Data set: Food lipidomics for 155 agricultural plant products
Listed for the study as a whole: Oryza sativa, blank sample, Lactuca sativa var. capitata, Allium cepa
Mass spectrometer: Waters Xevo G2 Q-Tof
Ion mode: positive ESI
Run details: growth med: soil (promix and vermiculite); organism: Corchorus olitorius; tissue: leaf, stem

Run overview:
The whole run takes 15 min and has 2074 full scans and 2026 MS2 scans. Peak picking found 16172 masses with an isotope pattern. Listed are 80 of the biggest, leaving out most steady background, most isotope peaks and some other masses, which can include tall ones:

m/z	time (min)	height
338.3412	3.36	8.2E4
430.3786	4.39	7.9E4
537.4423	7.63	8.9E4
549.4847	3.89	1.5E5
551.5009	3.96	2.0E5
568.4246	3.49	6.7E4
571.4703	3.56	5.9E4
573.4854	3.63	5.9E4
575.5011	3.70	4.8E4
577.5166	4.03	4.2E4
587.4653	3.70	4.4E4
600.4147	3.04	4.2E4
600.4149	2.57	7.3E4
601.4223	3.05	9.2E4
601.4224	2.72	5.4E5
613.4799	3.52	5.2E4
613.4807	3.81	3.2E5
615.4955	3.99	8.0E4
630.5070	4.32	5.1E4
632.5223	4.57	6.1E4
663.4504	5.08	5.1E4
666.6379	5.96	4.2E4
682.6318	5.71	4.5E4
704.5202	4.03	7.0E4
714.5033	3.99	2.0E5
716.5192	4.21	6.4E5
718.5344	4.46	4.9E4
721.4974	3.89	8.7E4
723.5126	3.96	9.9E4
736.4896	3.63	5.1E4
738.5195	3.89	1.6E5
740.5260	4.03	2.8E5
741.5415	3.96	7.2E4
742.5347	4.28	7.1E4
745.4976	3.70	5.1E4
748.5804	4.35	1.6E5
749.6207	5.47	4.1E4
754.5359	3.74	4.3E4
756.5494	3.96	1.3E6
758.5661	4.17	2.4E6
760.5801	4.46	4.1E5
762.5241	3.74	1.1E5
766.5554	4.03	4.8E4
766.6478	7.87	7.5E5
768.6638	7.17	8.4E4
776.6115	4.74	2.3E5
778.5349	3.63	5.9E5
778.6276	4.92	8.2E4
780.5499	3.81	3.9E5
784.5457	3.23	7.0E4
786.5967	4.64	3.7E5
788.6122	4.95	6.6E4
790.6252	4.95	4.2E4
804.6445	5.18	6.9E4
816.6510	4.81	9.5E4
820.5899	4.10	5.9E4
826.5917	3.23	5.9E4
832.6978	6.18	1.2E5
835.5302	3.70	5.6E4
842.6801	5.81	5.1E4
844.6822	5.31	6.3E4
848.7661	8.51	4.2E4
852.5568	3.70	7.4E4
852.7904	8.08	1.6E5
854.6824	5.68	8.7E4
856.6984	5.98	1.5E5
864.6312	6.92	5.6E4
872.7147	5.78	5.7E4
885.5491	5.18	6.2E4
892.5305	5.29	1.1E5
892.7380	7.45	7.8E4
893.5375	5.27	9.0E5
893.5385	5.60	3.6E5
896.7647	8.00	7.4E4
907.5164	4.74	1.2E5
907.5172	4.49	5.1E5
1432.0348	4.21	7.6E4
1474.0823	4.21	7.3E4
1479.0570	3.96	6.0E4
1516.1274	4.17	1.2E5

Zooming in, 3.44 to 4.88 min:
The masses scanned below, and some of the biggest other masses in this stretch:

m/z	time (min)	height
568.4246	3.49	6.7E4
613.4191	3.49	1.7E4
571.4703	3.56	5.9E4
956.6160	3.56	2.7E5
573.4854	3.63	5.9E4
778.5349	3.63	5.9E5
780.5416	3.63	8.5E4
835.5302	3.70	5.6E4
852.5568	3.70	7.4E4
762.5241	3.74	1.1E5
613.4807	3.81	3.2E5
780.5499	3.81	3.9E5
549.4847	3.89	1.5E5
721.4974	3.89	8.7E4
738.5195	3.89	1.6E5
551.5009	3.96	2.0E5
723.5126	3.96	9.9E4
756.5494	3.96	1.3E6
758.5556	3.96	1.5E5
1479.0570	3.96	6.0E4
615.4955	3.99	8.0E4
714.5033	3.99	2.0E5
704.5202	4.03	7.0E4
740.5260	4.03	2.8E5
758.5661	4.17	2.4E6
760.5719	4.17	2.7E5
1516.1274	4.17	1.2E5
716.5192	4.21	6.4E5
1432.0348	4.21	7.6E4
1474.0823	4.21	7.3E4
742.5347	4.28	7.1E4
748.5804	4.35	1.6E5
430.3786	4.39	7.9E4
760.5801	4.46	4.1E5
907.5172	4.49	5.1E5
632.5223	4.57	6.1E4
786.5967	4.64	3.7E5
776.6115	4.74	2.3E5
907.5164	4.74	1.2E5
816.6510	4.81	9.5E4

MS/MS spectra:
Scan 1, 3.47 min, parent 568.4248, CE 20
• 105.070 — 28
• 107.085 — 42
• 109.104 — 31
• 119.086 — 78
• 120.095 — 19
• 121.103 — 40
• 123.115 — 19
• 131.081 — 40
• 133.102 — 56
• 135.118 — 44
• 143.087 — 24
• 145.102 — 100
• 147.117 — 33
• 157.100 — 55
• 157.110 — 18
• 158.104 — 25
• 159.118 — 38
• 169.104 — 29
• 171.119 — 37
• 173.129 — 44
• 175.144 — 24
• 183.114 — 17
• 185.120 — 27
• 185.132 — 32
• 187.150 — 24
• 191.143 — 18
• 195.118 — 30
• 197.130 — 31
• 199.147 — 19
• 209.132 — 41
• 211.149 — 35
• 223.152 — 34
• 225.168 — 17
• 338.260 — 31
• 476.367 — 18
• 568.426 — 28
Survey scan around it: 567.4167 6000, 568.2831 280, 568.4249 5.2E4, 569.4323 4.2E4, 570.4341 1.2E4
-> Fragments with one fitting formula: 159.118 C12H15+, 157.100 C12H13+, 147.117 C11H15+, 145.102 C11H13+, 133.102 C10H13+, 131.081 C5H11N2O2+, 119.086 C9H11+, 107.085 C8H11+, 105.070 C8H9+. Formula: undetermined. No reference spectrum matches.

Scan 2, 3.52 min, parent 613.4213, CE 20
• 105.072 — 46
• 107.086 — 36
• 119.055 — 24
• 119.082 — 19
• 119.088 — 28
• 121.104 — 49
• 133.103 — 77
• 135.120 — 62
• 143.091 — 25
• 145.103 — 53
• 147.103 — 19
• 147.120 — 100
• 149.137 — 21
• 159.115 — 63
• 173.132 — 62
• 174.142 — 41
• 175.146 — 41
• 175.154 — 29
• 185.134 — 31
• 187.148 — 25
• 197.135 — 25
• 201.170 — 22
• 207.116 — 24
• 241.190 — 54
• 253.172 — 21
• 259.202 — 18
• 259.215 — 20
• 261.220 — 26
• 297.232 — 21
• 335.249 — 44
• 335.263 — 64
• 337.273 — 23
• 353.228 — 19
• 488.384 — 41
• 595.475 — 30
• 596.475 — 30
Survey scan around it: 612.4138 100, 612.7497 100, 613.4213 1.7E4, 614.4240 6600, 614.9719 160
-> Ion formula probably C41H57O4+. Much of the strong signal is not assigned to this ion.

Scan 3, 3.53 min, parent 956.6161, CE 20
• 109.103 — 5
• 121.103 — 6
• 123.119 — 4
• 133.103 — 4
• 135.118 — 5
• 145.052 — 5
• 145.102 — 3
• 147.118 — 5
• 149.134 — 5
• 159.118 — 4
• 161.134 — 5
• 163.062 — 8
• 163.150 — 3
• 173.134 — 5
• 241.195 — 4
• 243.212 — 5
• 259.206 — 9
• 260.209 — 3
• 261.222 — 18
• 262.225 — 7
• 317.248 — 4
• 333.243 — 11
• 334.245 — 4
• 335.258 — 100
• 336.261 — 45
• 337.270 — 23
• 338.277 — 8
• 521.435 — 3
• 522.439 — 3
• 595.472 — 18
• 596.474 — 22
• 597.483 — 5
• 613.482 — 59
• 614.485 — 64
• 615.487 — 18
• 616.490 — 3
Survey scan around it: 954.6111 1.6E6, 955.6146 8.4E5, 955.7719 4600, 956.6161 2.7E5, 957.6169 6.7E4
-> Ion formula probably C51H91NO13P+. A better scan would help confirm this. Estimated probability 0.73.
Peak formulas, by exact mass: 614.485: C39H67O3P+•; 596.474: C31H66NO9+; 335.258: C21H35O3+; 333.243: C21H33O3+; 261.222: C18H29O+; 259.206: C18H27O+; 243.212: C18H27+; 241.195: C18H25+

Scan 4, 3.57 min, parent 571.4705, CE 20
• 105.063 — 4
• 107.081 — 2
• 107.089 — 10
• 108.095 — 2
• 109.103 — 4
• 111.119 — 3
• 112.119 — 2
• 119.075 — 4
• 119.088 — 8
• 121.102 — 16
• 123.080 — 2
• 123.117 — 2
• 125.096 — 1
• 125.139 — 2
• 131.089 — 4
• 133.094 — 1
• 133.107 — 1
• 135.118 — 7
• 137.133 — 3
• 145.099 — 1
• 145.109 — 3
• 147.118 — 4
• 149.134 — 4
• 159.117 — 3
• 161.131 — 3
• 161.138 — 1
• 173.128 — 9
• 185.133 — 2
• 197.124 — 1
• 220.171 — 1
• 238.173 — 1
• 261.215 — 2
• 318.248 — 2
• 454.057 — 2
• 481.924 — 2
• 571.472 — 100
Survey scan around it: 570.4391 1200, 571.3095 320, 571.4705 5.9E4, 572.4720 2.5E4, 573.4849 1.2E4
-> Fragments with one fitting formula: 159.117 C12H15+, 137.133 C10H17+, 123.117 C9H15+, 107.081 C3H11N2O2+. Formula: undetermined. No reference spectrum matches.

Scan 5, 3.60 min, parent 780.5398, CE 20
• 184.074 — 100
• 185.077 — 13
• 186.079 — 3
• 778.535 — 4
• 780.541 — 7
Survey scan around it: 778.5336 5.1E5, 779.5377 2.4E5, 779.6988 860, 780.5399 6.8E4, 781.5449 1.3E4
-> Likely the lipid PC 36:6 (C44H76NO8P, [M+H]+). What was isolated is the M+2 isotope of that ion. Estimated probability 0.85.

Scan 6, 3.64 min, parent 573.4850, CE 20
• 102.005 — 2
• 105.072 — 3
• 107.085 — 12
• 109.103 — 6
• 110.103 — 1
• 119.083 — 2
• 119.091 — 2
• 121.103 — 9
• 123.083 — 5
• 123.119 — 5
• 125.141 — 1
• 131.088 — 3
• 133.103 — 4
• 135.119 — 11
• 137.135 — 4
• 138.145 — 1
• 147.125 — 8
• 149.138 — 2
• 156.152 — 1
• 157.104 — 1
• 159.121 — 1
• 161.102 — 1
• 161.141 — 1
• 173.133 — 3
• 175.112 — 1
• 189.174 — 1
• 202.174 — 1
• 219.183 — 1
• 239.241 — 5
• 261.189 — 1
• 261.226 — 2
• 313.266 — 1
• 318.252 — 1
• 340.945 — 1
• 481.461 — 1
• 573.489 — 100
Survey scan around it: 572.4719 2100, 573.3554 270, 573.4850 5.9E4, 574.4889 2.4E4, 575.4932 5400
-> Ion formula probably C37H65O4+.

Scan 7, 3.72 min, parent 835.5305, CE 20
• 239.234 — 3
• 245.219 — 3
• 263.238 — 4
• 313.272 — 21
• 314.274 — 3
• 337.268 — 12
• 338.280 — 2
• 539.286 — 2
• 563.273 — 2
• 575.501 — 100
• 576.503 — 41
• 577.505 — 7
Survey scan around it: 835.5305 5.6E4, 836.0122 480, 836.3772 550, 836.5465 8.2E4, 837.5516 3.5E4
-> Likely the lipid PI 34:2 (C43H79O13P, [M+H]+). Another ion of the same compound would help confirm this. Estimated probability 0.75.
Peak formulas, by exact mass: 575.501: C37H67O4+; 263.238: C18H31O+

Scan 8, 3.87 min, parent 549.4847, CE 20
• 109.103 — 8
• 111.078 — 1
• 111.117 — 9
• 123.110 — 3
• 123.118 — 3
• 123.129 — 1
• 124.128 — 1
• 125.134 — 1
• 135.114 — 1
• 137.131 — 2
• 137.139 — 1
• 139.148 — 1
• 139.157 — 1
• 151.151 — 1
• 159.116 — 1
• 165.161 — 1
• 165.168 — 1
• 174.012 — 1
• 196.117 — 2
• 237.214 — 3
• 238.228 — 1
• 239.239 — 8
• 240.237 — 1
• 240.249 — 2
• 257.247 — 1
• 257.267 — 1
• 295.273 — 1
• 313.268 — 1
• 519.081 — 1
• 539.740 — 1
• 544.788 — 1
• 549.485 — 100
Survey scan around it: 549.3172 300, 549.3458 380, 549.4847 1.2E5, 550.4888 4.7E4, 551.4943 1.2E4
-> Ion formula probably C35H65O4+.

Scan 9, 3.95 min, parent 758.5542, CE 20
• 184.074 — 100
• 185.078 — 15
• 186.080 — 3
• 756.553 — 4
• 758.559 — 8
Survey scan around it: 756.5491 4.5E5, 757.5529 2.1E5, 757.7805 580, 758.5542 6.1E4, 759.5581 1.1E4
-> Likely the lipid PC 34:3 (C42H78NO8P, [M+H]+). What was isolated is the M+2 isotope of that ion. Estimated probability 0.81.

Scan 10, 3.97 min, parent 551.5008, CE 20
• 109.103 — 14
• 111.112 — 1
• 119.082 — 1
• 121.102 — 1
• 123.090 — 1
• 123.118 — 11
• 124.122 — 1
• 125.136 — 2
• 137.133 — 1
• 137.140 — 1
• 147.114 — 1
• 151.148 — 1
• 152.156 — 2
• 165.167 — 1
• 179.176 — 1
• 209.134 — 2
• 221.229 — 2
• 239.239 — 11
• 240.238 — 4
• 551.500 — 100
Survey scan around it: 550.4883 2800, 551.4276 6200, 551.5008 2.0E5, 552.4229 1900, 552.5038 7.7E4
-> Ion formula probably C35H67O4+.

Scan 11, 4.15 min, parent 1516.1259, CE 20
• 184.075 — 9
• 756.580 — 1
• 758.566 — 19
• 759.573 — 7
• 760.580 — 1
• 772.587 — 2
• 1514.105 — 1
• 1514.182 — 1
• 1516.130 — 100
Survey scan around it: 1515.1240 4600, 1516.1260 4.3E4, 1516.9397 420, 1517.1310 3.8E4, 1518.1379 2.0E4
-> The ion is C84H161N2O16P2+. Another ion of the same compound would help confirm this.

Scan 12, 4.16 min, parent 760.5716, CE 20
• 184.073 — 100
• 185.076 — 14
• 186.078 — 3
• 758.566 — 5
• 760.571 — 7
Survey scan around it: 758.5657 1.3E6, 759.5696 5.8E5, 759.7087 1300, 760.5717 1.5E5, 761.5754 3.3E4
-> Likely the lipid PC 34:2 (C42H80NO8P, [M+H]+). What was isolated is the M+2 isotope of that ion. Estimated probability 0.76.

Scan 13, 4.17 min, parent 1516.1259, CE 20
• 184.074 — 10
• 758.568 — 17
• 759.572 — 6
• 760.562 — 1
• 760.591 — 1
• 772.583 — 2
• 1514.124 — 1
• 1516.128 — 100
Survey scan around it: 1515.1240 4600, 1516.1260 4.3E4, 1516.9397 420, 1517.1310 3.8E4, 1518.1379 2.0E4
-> The ion is C84H161N2O16P2+. Another ion of the same compound would help confirm this.

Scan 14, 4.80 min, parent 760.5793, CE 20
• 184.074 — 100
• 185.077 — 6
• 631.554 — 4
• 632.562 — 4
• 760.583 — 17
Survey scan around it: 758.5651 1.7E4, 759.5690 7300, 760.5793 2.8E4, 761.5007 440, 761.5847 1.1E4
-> Lipid: PC 34:1 (C42H82NO8P, [M+H]+).
Peak formulas, by exact mass: 184.074: C5H15NO4P+

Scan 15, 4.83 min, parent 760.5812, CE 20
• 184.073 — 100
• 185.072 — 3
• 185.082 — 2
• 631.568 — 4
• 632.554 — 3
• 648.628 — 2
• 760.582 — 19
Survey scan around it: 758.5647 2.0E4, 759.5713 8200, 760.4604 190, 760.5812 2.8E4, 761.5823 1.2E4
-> Level 3: PC 34:1 | C42H82NO8P | [M+H]+. Sum composition; the individual chains are not resolved.
Peak formulas, by exact mass: 760.582: C42H83NO8P+ precursor; 631.568: C41H75O4+; 184.073: C5H15NO4P+

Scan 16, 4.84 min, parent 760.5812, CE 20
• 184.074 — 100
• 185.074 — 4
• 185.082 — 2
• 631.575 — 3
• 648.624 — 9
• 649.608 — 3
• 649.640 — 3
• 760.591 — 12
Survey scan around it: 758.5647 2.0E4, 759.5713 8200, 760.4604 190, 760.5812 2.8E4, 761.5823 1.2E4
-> [M+H]+ of PC 34:1, C42H82NO8P (rule-based lipid annotation).
Peak formulas, by exact mass: 760.591: C42H83NO8P+ precursor; 184.074: C5H15NO4P+

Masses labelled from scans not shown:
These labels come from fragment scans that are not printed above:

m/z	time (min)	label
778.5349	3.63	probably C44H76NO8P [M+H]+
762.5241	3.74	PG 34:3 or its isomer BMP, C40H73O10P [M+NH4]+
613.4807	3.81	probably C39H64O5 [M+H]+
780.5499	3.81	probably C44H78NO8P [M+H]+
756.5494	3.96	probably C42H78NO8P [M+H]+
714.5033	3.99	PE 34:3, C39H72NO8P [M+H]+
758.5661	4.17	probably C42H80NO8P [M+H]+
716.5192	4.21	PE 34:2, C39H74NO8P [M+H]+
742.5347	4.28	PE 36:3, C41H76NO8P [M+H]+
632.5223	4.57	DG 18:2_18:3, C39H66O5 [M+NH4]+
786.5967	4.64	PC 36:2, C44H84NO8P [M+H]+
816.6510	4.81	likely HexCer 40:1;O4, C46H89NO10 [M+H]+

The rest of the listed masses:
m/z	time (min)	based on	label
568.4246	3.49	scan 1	unlabelled
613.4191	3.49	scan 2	tentatively C41H57O4+ (the spectrum may be mixed)
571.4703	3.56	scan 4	unlabelled
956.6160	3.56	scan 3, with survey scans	probably an isotope peak of 954.6108, and not the ion that its scan alone suggests
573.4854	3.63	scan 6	tentatively C37H65O4+
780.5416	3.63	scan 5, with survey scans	probably an isotope peak of 778.5349
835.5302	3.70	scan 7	likely PI 34:2, C43H79O13P [M+H]+
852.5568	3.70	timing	probably [M+NH4]+ of the molecule that gives 835.5302 (likely PI 34:2)
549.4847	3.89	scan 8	tentatively C35H65O4+
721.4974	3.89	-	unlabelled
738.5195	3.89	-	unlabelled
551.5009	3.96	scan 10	tentatively C35H67O4+
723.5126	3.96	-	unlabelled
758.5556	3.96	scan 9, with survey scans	probably an isotope peak of 756.5494
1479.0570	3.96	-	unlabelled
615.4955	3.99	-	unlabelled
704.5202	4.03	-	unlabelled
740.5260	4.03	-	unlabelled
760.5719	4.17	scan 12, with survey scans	probably an isotope peak of 758.5661
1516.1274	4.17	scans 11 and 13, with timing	probably [2M+H]+ of the molecule that gives 758.5661 (C42H80NO8P)
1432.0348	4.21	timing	probably [2M+H]+ of the molecule that gives 716.5192 (PE 34:2)
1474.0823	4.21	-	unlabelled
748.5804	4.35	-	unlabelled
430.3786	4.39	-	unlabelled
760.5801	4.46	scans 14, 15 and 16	PC 34:1, C42H82NO8P [M+H]+
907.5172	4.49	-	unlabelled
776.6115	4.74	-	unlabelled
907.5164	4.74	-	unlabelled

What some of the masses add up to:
- At 3.70 min, 2 masses probably come from one molecule, likely PI 34:2 (C43H79O13P): 835.5302 [M+H]+ and 852.5568 [M+NH4]+.
- At 4.17 min, 2 masses probably come from one molecule, C42H80NO8P: 758.5661 [M+H]+ and 1516.1274 [2M+H]+.
- At 4.21 min, 2 masses probably come from one molecule, PE 34:2 (C39H74NO8P): 716.5192 [M+H]+ and 1432.0348 [2M+H]+.